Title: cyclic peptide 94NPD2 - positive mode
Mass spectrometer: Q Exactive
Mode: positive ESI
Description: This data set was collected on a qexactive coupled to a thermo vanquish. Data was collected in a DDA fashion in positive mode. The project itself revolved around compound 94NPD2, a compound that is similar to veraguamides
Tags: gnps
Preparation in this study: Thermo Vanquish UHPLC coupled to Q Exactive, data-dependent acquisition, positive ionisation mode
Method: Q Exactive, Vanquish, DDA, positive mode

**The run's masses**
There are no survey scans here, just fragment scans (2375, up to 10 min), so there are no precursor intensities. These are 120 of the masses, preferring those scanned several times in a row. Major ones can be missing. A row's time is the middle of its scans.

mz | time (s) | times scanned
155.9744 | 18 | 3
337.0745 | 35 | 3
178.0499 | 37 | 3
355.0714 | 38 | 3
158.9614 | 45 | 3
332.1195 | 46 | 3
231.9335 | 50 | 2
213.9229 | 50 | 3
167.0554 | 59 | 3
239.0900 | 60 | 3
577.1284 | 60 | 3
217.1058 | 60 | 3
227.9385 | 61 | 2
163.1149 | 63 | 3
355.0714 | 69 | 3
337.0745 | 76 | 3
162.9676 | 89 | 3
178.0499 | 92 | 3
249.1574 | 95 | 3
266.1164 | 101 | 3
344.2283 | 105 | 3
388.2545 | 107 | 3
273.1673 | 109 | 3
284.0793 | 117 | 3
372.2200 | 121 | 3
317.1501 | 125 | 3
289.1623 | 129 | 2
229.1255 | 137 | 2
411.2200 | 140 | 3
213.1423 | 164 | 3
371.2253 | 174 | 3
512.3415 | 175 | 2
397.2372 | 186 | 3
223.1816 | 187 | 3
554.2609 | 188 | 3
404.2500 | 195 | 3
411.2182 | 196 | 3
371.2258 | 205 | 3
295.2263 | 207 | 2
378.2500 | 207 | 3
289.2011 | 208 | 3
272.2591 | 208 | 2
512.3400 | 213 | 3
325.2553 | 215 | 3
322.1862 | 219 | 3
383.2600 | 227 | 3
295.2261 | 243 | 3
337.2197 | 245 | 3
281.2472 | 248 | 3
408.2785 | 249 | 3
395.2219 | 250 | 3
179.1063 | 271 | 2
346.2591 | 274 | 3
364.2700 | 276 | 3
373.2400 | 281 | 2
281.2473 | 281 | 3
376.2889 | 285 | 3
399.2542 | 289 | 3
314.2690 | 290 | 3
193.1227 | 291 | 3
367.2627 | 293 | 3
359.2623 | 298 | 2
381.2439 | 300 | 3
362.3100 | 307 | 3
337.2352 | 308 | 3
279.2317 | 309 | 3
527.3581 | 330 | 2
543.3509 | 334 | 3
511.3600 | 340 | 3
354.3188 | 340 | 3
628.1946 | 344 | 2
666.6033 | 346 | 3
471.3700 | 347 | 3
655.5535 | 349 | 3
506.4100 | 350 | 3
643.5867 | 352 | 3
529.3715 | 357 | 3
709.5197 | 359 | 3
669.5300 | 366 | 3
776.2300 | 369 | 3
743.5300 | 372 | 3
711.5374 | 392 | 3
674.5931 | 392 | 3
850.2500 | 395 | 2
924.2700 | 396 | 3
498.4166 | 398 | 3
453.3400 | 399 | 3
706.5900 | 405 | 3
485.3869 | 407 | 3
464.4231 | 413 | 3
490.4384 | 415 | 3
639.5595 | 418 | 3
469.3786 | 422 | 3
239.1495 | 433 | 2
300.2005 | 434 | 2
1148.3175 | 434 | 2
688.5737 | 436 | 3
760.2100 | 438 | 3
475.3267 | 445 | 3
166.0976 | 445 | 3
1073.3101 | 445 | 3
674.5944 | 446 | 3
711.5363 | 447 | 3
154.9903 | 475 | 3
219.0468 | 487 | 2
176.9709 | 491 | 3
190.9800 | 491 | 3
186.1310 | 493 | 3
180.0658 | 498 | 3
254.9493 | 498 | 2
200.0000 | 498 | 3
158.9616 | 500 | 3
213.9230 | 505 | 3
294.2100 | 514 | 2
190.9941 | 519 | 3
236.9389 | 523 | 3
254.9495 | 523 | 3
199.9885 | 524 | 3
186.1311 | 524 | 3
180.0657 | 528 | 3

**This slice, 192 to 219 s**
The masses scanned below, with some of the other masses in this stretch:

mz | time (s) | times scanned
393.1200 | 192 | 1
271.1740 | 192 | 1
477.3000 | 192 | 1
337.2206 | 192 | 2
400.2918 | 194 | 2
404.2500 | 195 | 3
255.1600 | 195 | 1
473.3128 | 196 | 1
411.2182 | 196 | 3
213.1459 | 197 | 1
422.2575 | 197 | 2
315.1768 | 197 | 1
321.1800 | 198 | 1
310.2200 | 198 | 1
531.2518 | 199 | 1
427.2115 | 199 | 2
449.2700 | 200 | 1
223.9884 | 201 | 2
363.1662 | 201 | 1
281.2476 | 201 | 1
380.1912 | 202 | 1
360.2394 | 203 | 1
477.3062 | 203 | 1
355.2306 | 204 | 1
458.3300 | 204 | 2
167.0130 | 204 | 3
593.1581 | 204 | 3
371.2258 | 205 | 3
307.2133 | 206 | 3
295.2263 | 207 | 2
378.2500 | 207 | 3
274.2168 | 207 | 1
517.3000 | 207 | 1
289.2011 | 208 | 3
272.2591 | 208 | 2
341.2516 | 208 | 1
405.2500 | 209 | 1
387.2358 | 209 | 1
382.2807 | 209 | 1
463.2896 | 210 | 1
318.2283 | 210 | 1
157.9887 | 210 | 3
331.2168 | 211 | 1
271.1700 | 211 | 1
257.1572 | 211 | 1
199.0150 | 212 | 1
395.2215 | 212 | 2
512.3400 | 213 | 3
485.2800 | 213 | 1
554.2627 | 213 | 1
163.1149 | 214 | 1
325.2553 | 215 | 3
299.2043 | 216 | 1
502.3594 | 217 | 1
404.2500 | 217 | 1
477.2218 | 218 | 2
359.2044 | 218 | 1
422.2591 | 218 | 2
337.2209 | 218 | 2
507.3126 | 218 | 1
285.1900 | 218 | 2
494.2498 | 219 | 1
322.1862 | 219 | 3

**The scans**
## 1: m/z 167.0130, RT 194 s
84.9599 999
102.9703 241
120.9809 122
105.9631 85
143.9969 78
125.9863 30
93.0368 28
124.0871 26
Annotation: Probably not a sample metabolite as such: calcium adduct ion, CaC5H7N2O2+. Confidence 0.89.

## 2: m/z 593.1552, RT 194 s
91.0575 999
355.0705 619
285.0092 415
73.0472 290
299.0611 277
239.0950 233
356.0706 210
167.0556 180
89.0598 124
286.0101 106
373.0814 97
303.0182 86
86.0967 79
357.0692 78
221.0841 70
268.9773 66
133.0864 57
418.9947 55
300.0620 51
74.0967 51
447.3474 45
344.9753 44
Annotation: Likely siloxane background ion. Confidence 0.95.

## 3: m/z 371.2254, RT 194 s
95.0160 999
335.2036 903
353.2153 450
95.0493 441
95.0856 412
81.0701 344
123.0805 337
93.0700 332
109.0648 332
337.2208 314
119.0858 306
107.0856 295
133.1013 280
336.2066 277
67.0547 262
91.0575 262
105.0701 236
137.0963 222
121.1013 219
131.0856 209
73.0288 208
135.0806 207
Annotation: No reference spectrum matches. Formula candidates: C20H35O4S+, score 0.66. If C20H35O4S+: peaks explained: 353.2153 C20H33O3S+, 335.2036 C20H31O2S+, 137.0963 C9H13O+, 135.0806 C9H11O+, 133.1013 C10H13+, 131.0856 C10H11+, 123.0805 C8H11O+, 121.1013 C9H13+, 119.0858 C9H11+, 109.0648 C7H9O+, 107.0856 C8H11+, 105.0701 C8H9+, 95.0856 C7H11+, 95.0493 C6H7O+, 95.0160 C2H7O2S+, 93.0700 C7H9+, 91.0575 C4H11S+, 81.0701 C6H9+, 73.0288 C3H5O2+, 67.0547 C5H7+. Neutral losses: H2O to 353.2153, 2 H2O to 335.2036.

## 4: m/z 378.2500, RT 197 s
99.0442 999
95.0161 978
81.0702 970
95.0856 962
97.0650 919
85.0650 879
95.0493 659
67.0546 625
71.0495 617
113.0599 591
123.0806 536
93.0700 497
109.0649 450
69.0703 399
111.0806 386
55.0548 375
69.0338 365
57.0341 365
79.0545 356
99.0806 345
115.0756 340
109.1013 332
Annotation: Composition C18H36NO7+; not identified further. Confidence 0.99.
Peak assignments:
  m/z 55.0548 C4H7+
  m/z 57.0341 C3H5O+
  m/z 67.0546 C5H7+
  m/z 69.0338 C4H5O+
  m/z 69.0703 C5H9+
  m/z 71.0495 C4H7O+
  m/z 79.0545 C6H7+
  m/z 81.0702 C6H9+
  m/z 85.0650 C5H9O+
  m/z 93.0700 C7H9+
  m/z 95.0493 C6H7O+
  m/z 95.0856 C7H11+
  m/z 97.0650 C6H9O+
  m/z 99.0442 C5H7O2+
  m/z 99.0806 C6H11O+
  m/z 109.0649 C7H9O+
  m/z 109.1013 C8H13+
  m/z 111.0806 C7H11O+
  m/z 113.0599 C6H9O2+
  m/z 115.0756 C6H11O2+
  m/z 123.0806 C8H11O+

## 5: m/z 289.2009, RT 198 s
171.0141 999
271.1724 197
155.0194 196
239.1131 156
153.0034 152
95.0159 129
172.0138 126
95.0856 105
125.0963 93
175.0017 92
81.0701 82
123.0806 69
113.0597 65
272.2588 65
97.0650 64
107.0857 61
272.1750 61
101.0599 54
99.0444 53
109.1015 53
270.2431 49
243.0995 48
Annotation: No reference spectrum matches. No confident formula. Small ions: 109.1015 C8H13+, 99.0444 C5H7O2+, 95.0856 C7H11+, 81.0701 C6H9+.

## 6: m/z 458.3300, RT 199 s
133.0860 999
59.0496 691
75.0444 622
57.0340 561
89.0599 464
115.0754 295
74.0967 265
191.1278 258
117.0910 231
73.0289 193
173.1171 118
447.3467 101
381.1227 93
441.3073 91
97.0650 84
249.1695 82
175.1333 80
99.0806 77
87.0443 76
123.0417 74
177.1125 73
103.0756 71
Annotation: Composition C21H48NO9+; not identified further. Confidence 0.95.
Peak assignments:
  m/z 57.0340 C3H5O+
  m/z 59.0496 C3H7O+
  m/z 73.0289 C3H5O2+
  m/z 75.0444 C3H7O2+
  m/z 87.0443 C4H7O2+
  m/z 89.0599 C4H9O2+
  m/z 97.0650 C6H9O+
  m/z 99.0806 C6H11O+
  m/z 103.0756 C5H11O2+
  m/z 115.0754 C6H11O2+
  m/z 117.0910 C6H13O2+
  m/z 133.0860 C6H13O3+
  m/z 173.1171 C9H17O3+
  m/z 175.1333 C9H19O3+
  m/z 177.1125 C8H17O4+
  m/z 191.1278 C9H19O4+
  m/z 249.1695 C12H25O5+
  m/z 441.3073 C21H45O9+ loss of NH3

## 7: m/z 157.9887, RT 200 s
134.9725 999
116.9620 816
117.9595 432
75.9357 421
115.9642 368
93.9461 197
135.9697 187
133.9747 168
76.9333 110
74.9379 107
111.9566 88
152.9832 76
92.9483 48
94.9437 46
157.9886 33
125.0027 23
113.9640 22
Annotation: Likely inorganic or metal-containing ion. Confidence 0.80.

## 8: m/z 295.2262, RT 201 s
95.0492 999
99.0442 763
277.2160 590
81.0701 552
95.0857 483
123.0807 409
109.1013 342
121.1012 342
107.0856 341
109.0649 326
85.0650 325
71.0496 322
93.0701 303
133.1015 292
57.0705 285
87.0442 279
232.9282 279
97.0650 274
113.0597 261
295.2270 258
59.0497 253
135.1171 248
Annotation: Composition C18H31O3+; not identified further. Confidence 1.00.
Peak assignments:
  m/z 57.0705 C4H9+
  m/z 59.0497 C3H7O+
  m/z 71.0496 C4H7O+
  m/z 81.0701 C6H9+
  m/z 85.0650 C5H9O+
  m/z 87.0442 C4H7O2+
  m/z 93.0701 C7H9+
  m/z 95.0492 C6H7O+
  m/z 95.0857 C7H11+
  m/z 97.0650 C6H9O+
  m/z 99.0442 C5H7O2+
  m/z 107.0856 C8H11+
  m/z 109.0649 C7H9O+
  m/z 109.1013 C8H13+
  m/z 113.0597 C6H9O2+
  m/z 121.1012 C9H13+
  m/z 123.0807 C8H11O+
  m/z 133.1015 C10H13+
  m/z 135.1171 C10H15+
  m/z 277.2160 C18H29O2+ loss of H2O
  m/z 295.2270 C18H31O3+ precursor

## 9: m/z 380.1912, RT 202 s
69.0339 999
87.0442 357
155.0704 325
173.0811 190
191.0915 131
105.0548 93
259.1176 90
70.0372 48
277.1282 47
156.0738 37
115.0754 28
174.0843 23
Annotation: [M+NH4]+ of C16H26O9, probably CC(O)CC(=O)OC(C)CC(=O)OC(C)CC(=O)OC(C)CC(=O)O. Confidence 0.78. Class: Carboxylic acids and derivatives.
Possible structures for C16H26O9 [M+NH4]+ (probability):
  CC(O)CC(=O)OC(C)CC(=O)OC(C)CC(=O)OC(C)CC(=O)O: 78%
  not listed: 22%
Peak assignments:
  m/z 69.0339 C4H5O+
  m/z 87.0442 C4H7O2+
  m/z 105.0548 C4H9O3+
  m/z 155.0704 C8H11O3+
  m/z 173.0811 C8H13O4+
  m/z 191.0915 C8H15O5+
  m/z 259.1176 C12H19O6+
  m/z 277.1282 C12H21O7+

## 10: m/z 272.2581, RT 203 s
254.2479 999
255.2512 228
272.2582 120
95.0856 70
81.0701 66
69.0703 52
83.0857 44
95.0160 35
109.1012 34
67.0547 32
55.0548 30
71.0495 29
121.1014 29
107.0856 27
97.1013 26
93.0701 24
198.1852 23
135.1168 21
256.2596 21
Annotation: Likely formula C16H33NO2 ([M+H]+, ion C16H34NO2+). Confidence 0.86.
Peak assignments:
  m/z 69.0703 C5H9+
  m/z 81.0701 C6H9+
  m/z 83.0857 C6H11+
  m/z 95.0856 C7H11+
  m/z 254.2479 C16H32NO+ loss of H2O
  m/z 272.2582 C16H34NO2+ precursor

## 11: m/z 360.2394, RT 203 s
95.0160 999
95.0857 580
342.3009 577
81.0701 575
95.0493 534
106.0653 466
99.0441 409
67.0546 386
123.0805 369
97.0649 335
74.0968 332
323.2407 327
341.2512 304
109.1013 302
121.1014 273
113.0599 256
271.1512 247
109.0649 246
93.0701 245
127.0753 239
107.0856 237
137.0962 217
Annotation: Ion formula probably C18H34NO6+. This ion alone may not settle the call. Confidence 0.68.
Peak assignments:
  m/z 67.0546 C5H7+
  m/z 74.0968 C4H12N+
  m/z 81.0701 C6H9+
  m/z 93.0701 C7H9+
  m/z 95.0493 C6H7O+
  m/z 95.0857 C7H11+
  m/z 97.0649 C6H9O+
  m/z 99.0441 C5H7O2+
  m/z 106.0653 C7H8N+
  m/z 107.0856 C8H11+
  m/z 109.0649 C7H9O+
  m/z 109.1013 C8H13+
  m/z 113.0599 C6H9O2+
  m/z 121.1014 C9H13+
  m/z 123.0805 C8H11O+
  m/z 127.0753 C7H11O2+
  m/z 137.0962 C9H13O+

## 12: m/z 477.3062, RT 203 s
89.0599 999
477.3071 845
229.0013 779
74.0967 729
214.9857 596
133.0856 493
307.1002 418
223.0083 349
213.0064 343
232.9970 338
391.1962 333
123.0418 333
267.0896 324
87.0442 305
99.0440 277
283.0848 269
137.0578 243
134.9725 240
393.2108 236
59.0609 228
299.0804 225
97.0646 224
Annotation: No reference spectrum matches. No confident formula. Small ions: 89.0599 C4H9O2+, 87.0442 C4H7O2+, 74.0967 C4H12N+, 59.0609 C2H7N2+.

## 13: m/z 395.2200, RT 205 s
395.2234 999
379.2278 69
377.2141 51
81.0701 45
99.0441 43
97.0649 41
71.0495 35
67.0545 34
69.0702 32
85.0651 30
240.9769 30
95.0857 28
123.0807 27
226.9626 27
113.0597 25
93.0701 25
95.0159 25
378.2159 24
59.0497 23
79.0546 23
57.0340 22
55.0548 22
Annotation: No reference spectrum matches. No confident formula. Small ions: 123.0807 C8H11O+, 95.0857 C7H11+, 93.0701 C7H9+, 85.0651 C5H9O+, 81.0701 C6H9+, 79.0546 C6H7+, 71.0495 C4H7O+, 69.0702 C5H9+, 67.0545 C5H7+, 59.0497 C3H7O+, 57.0340 C3H5O+, 55.0548 C4H7+.

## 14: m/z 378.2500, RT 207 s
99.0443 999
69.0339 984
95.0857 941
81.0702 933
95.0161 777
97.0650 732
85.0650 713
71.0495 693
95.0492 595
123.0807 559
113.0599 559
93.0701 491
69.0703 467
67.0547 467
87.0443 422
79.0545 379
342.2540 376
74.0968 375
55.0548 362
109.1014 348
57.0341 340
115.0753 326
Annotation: Composition C18H36NO7+; not identified further. Confidence 0.99.
Peak assignments:
  m/z 55.0548 C4H7+
  m/z 57.0341 C3H5O+
  m/z 67.0547 C5H7+
  m/z 69.0339 C4H5O+
  m/z 69.0703 C5H9+
  m/z 71.0495 C4H7O+
  m/z 79.0545 C6H7+
  m/z 81.0702 C6H9+
  m/z 85.0650 C5H9O+
  m/z 87.0443 C4H7O2+
  m/z 93.0701 C7H9+
  m/z 95.0492 C6H7O+
  m/z 95.0857 C7H11+
  m/z 97.0650 C6H9O+
  m/z 99.0443 C5H7O2+
  m/z 109.1014 C8H13+
  m/z 113.0599 C6H9O2+
  m/z 115.0753 C6H11O2+
  m/z 123.0807 C8H11O+

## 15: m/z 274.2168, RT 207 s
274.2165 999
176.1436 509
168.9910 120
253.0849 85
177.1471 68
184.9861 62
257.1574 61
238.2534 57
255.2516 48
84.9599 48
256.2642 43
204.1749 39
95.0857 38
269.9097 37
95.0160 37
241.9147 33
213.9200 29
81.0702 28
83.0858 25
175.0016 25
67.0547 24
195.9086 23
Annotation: Likely formula C18H27NO ([M+H]+, ion C18H28NO+). Confidence 0.83.
Peak assignments:
  m/z 67.0547 C5H7+
  m/z 81.0702 C6H9+
  m/z 83.0858 C6H11+
  m/z 95.0857 C7H11+
  m/z 176.1436 C12H18N+ loss of C6H10O
  m/z 204.1749 C14H22N+ loss of C4H6O
  m/z 274.2165 C18H28NO+ precursor

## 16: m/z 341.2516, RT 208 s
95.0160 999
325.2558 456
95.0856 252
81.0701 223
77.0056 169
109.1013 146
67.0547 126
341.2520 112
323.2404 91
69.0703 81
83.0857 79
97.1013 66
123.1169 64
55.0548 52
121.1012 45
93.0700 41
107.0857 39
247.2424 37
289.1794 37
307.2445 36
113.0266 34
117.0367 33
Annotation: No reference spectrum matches. Formula candidates: C20H37O2S+, score 0.66. If C20H37O2S+: fragments: 323.2404 C20H35OS+, 123.1169 C9H15+, 121.1012 C9H13+, 109.1013 C8H13+, 97.1013 C7H13+, 95.0856 C7H11+, 95.0160 C2H7O2S+, 93.0700 C7H9+, 83.0857 C6H11+, 81.0701 C6H9+, 77.0056 C2H5OS+, 69.0703 C5H9+, 67.0547 C5H7+, 55.0548 C4H7+.

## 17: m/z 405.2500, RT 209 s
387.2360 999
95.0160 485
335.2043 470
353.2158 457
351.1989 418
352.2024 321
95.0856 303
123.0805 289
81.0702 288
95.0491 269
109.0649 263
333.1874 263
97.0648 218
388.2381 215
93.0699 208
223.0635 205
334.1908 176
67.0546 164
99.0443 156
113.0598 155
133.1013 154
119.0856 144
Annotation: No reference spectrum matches. No confident formula. Small ions: 133.1013 C10H13+, 119.0856 C9H11+, 95.0856 C7H11+, 93.0699 C7H9+, 81.0702 C6H9+, 67.0546 C5H7+.

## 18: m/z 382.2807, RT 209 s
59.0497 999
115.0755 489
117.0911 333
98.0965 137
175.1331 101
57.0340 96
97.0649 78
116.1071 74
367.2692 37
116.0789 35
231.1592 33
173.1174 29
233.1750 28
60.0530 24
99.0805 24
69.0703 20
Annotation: Likely formula C18H36O7 ([M+NH4]+, ion C18H40NO7+). Confidence 0.97.
Peak assignments:
  m/z 57.0340 C3H5O+
  m/z 59.0497 C3H7O+
  m/z 97.0649 C6H9O+
  m/z 115.0755 C6H11O2+
  m/z 117.0911 C6H13O2+
  m/z 175.1331 C9H19O3+

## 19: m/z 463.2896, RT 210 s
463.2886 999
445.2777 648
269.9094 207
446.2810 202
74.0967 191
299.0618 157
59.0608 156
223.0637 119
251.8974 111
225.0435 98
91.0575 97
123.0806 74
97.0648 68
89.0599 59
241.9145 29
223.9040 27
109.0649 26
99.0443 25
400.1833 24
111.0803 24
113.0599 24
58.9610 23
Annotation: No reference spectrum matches. No confident formula. Neutral losses: H2O to 445.2777. Small ions: 89.0599 C4H9O2+, 74.0967 C4H12N+, 59.0608 C2H7N2+.

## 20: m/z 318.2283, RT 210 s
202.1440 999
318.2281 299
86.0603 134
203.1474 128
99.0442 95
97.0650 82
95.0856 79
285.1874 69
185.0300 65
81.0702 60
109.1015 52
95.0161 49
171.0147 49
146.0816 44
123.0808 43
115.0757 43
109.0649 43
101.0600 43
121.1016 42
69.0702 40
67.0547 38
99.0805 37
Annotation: Ion formula probably C16H32NO5+. The call may need more than this one scan. Confidence 0.68.
Peak assignments:
  m/z 81.0702 C6H9+
  m/z 86.0603 C4H8NO+
  m/z 95.0856 C7H11+
  m/z 97.0650 C6H9O+
  m/z 99.0442 C5H7O2+
  m/z 101.0600 C5H9O2+
  m/z 109.0649 C7H9O+
  m/z 109.1015 C8H13+
  m/z 115.0757 C6H11O2+
  m/z 121.1016 C9H13+
  m/z 123.0808 C8H11O+
  m/z 146.0816 C6H12NO3+
  m/z 202.1440 C10H20NO3+
  m/z 318.2281 C16H32NO5+ precursor

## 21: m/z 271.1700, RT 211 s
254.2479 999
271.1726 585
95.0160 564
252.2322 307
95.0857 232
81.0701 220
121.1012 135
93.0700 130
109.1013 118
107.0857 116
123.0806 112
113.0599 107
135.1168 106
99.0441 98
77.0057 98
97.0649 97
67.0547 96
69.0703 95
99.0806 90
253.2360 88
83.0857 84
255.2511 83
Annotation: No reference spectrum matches. No confident formula. Small ions: 135.1168 C10H15+, 121.1012 C9H13+, 109.1013 C8H13+, 107.0857 C8H11+, 95.0857 C7H11+, 93.0700 C7H9+, 83.0857 C6H11+, 81.0701 C6H9+, 69.0703 C5H9+, 67.0547 C5H7+.

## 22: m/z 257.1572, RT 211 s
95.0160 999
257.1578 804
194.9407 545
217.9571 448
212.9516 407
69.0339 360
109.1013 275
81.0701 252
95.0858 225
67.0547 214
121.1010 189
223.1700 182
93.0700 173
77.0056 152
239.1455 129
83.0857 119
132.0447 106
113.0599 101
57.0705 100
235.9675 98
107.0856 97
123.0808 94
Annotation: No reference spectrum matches. No confident formula. Neutral losses: H2O to 239.1455, H2S to 223.1700. Small ions: 123.0808 C8H11O+, 121.1010 C9H13+, 109.1013 C8H13+, 107.0856 C8H11+, 95.0858 C7H11+, 93.0700 C7H9+, 83.0857 C6H11+, 81.0701 C6H9+, 69.0339 C4H5O+, 67.0547 C5H7+, 57.0705 C4H9+.

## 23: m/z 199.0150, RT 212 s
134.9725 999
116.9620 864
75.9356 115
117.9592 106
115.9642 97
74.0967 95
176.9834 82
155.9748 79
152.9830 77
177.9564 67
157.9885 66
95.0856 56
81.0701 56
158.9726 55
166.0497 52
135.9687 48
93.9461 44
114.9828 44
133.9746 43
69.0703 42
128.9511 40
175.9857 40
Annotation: Likely inorganic or metal-containing ion. Confidence 0.80.

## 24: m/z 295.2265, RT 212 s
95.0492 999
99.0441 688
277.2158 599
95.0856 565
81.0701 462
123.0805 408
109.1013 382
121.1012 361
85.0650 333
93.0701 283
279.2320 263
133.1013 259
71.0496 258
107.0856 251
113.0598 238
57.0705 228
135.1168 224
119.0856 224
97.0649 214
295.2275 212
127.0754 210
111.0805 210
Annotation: Composition C18H31O3+; not identified further. Confidence 1.00.
Peak assignments:
  m/z 57.0705 C4H9+
  m/z 71.0496 C4H7O+
  m/z 81.0701 C6H9+
  m/z 85.0650 C5H9O+
  m/z 93.0701 C7H9+
  m/z 95.0492 C6H7O+
  m/z 95.0856 C7H11+
  m/z 97.0649 C6H9O+
  m/z 99.0441 C5H7O2+
  m/z 107.0856 C8H11+
  m/z 109.1013 C8H13+
  m/z 111.0805 C7H11O+
  m/z 113.0598 C6H9O2+
  m/z 119.0856 C9H11+
  m/z 121.1012 C9H13+
  m/z 123.0805 C8H11O+
  m/z 127.0754 C7H11O2+
  m/z 133.1013 C10H13+
  m/z 135.1168 C10H15+
  m/z 277.2158 C18H29O2+ loss of H2O
  m/z 295.2275 C18H31O3+ precursor

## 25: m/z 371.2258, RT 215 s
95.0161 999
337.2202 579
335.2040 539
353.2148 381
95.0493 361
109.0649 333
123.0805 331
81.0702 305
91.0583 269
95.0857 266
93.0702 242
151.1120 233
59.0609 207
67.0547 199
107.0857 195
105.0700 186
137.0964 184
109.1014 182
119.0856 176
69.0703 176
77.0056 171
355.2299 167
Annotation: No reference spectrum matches. No confident formula. Neutral losses: H2O to 353.2148, 2 H2O to 335.2040. Small ions: 119.0856 C9H11+, 109.1014 C8H13+, 107.0857 C8H11+, 105.0700 C8H9+, 95.0857 C7H11+, 93.0702 C7H9+, 81.0702 C6H9+, 69.0703 C5H9+, 67.0547 C5H7+, 59.0609 C2H7N2+.

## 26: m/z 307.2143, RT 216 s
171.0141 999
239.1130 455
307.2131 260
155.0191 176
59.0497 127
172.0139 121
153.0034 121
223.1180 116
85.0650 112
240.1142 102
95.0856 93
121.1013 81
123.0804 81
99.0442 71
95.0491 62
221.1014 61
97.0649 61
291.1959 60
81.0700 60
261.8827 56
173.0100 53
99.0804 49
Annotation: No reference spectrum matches. No confident formula. Small ions: 121.1013 C9H13+, 95.0856 C7H11+, 81.0700 C6H9+, 59.0497 C3H7O+.

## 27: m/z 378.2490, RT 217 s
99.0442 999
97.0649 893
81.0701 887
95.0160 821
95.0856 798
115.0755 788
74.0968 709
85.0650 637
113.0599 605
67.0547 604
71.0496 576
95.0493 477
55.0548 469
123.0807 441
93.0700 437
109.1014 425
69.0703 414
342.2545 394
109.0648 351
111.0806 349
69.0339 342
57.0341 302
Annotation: Composition C18H36NO7+; not identified further. Confidence 0.99.
Peak assignments:
  m/z 55.0548 C4H7+
  m/z 57.0341 C3H5O+
  m/z 67.0547 C5H7+
  m/z 69.0339 C4H5O+
  m/z 69.0703 C5H9+
  m/z 71.0496 C4H7O+
  m/z 81.0701 C6H9+
  m/z 85.0650 C5H9O+
  m/z 93.0700 C7H9+
  m/z 95.0493 C6H7O+
  m/z 95.0856 C7H11+
  m/z 97.0649 C6H9O+
  m/z 99.0442 C5H7O2+
  m/z 109.0648 C7H9O+
  m/z 109.1014 C8H13+
  m/z 111.0806 C7H11O+
  m/z 113.0599 C6H9O2+
  m/z 115.0755 C6H11O2+
  m/z 123.0807 C8H11O+

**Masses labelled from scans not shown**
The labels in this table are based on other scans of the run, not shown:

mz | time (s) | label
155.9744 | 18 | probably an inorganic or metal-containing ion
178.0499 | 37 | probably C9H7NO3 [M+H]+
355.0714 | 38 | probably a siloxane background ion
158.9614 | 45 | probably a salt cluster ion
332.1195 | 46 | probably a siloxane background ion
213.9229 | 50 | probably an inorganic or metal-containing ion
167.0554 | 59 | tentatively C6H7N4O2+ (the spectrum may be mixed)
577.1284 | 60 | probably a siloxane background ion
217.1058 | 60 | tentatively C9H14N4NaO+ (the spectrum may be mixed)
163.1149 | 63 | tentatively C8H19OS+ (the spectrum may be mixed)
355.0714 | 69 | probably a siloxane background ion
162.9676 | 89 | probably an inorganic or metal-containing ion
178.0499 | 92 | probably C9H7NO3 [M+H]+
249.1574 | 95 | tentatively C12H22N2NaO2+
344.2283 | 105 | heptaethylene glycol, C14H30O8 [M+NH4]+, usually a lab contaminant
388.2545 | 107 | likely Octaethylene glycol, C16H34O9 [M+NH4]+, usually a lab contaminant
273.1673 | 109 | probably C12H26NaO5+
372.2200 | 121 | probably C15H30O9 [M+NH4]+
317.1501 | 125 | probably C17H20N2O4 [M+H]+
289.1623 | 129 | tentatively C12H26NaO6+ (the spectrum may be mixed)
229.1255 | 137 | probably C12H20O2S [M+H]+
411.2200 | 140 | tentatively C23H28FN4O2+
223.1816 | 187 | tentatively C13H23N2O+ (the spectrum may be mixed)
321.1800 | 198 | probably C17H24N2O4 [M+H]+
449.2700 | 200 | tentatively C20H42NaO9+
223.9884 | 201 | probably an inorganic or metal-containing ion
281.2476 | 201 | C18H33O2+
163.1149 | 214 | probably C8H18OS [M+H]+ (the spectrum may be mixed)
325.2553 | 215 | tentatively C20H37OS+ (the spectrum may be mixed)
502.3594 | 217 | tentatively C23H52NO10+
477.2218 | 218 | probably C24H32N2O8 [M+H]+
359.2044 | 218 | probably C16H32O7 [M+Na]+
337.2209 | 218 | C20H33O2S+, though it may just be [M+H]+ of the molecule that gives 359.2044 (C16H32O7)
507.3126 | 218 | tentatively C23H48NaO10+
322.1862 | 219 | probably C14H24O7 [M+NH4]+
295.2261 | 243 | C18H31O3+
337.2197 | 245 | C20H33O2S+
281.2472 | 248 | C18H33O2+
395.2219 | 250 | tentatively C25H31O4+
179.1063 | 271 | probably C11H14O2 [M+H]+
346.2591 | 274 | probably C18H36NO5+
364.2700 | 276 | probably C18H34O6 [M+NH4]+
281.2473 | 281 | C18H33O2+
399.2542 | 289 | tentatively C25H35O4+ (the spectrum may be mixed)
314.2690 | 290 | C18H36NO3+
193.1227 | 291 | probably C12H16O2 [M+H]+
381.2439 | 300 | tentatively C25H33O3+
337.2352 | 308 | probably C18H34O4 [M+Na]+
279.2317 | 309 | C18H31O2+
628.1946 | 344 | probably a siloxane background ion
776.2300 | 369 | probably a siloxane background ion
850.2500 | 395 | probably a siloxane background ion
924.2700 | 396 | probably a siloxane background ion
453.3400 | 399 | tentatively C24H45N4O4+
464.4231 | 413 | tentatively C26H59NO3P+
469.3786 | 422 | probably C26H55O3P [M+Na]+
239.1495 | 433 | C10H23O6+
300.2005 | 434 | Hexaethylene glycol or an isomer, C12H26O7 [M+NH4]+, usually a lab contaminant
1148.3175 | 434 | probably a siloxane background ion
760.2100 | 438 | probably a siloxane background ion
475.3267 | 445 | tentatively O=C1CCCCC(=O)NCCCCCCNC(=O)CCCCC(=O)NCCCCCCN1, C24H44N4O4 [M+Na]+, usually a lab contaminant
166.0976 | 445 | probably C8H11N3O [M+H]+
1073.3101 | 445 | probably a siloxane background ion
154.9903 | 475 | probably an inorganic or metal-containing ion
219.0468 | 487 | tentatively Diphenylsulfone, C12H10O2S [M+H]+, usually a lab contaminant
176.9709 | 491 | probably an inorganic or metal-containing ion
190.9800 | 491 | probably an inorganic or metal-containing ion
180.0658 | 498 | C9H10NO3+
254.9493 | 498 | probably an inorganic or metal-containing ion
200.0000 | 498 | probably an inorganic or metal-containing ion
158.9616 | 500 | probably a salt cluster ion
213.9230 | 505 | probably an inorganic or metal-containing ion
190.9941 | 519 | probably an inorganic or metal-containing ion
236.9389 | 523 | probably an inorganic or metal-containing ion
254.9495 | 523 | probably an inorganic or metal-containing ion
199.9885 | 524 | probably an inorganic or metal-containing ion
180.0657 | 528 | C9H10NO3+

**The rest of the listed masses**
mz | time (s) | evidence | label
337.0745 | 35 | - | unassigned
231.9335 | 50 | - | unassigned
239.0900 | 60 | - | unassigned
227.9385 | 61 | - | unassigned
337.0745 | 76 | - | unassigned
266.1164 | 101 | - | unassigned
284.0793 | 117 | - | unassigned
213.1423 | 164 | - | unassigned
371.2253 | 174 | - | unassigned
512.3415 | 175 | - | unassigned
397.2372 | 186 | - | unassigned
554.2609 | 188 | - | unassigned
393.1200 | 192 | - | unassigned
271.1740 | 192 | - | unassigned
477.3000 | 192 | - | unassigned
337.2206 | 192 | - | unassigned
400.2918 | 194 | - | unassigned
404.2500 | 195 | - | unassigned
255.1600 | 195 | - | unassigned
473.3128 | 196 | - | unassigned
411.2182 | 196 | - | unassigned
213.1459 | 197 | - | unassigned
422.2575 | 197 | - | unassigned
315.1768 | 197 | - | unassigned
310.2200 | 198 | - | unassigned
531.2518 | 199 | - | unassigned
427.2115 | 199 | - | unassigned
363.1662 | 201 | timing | probably [M+H]+ of the molecule that gives 380.1912 (C16H26O9)
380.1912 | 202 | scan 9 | likely CC(O)CC(=O)OC(C)CC(=O)OC(C)CC(=O)OC(C)CC(=O)O, C16H26O9 [M+NH4]+
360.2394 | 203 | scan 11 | tentatively C18H34NO6+
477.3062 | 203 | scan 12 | unassigned
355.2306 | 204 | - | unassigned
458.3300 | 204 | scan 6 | C21H48NO9+
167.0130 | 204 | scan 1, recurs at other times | probably a calcium adduct ion (perhaps background, or a peak's tail)
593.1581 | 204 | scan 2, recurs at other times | probably a siloxane background ion (perhaps background, or a peak's tail)
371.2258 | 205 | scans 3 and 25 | unassigned
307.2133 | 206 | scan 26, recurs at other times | unassigned (perhaps background, or a peak's tail)
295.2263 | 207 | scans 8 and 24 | C18H31O3+
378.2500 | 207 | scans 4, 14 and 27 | C18H36NO7+
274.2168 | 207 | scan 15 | probably C18H27NO [M+H]+
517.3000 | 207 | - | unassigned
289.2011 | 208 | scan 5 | unassigned
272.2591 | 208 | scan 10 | probably C16H33NO2 [M+H]+
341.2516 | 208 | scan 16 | unassigned
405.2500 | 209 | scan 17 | unassigned
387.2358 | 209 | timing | probably [M+Na]+ of the molecule that gives 382.2807 (C18H36O7)
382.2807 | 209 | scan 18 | probably C18H36O7 [M+NH4]+
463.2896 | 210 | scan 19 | unassigned
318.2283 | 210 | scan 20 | tentatively C16H32NO5+
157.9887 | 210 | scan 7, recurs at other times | probably an inorganic or metal-containing ion (perhaps background, or a peak's tail)
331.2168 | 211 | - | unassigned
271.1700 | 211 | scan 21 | unassigned
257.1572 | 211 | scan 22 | unassigned
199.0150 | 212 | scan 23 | probably an inorganic or metal-containing ion
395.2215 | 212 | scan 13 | unassigned
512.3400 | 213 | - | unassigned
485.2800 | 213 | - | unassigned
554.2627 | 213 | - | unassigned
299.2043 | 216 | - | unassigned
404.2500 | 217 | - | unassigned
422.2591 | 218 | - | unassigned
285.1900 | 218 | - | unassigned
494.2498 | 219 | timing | probably [M+NH4]+ of the molecule that gives 477.2218 (C24H32N2O8)
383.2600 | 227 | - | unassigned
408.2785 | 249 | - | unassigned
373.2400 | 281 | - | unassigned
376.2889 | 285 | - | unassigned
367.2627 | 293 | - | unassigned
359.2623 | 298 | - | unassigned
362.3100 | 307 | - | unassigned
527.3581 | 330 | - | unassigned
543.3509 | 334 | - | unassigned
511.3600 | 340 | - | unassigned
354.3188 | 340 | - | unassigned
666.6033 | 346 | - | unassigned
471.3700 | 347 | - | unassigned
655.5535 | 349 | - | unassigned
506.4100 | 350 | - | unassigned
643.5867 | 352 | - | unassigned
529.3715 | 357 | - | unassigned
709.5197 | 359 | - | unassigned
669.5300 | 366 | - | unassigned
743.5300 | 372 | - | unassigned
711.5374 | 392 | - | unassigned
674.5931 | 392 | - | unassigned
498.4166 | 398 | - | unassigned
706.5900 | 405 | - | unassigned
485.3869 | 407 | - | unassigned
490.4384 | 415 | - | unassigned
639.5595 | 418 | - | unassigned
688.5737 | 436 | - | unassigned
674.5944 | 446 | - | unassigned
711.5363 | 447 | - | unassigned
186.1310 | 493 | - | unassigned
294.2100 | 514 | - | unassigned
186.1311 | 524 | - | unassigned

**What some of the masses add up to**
- At 202 s, 2 masses probably come from one molecule, likely CC(O)CC(=O)OC(C)CC(=O)OC(C)CC(=O)OC(C)CC(=O)O (C16H26O9): 380.1912 [M+NH4]+ and 363.1662 [M+H]+.
- At 209 s, 2 masses probably come from one molecule, C18H36O7: 382.2807 [M+NH4]+ and 387.2358 [M+Na]+.
- At 218 s, 2 masses probably come from one molecule, C24H32N2O8: 477.2218 [M+H]+ and 494.2498 [M+NH4]+.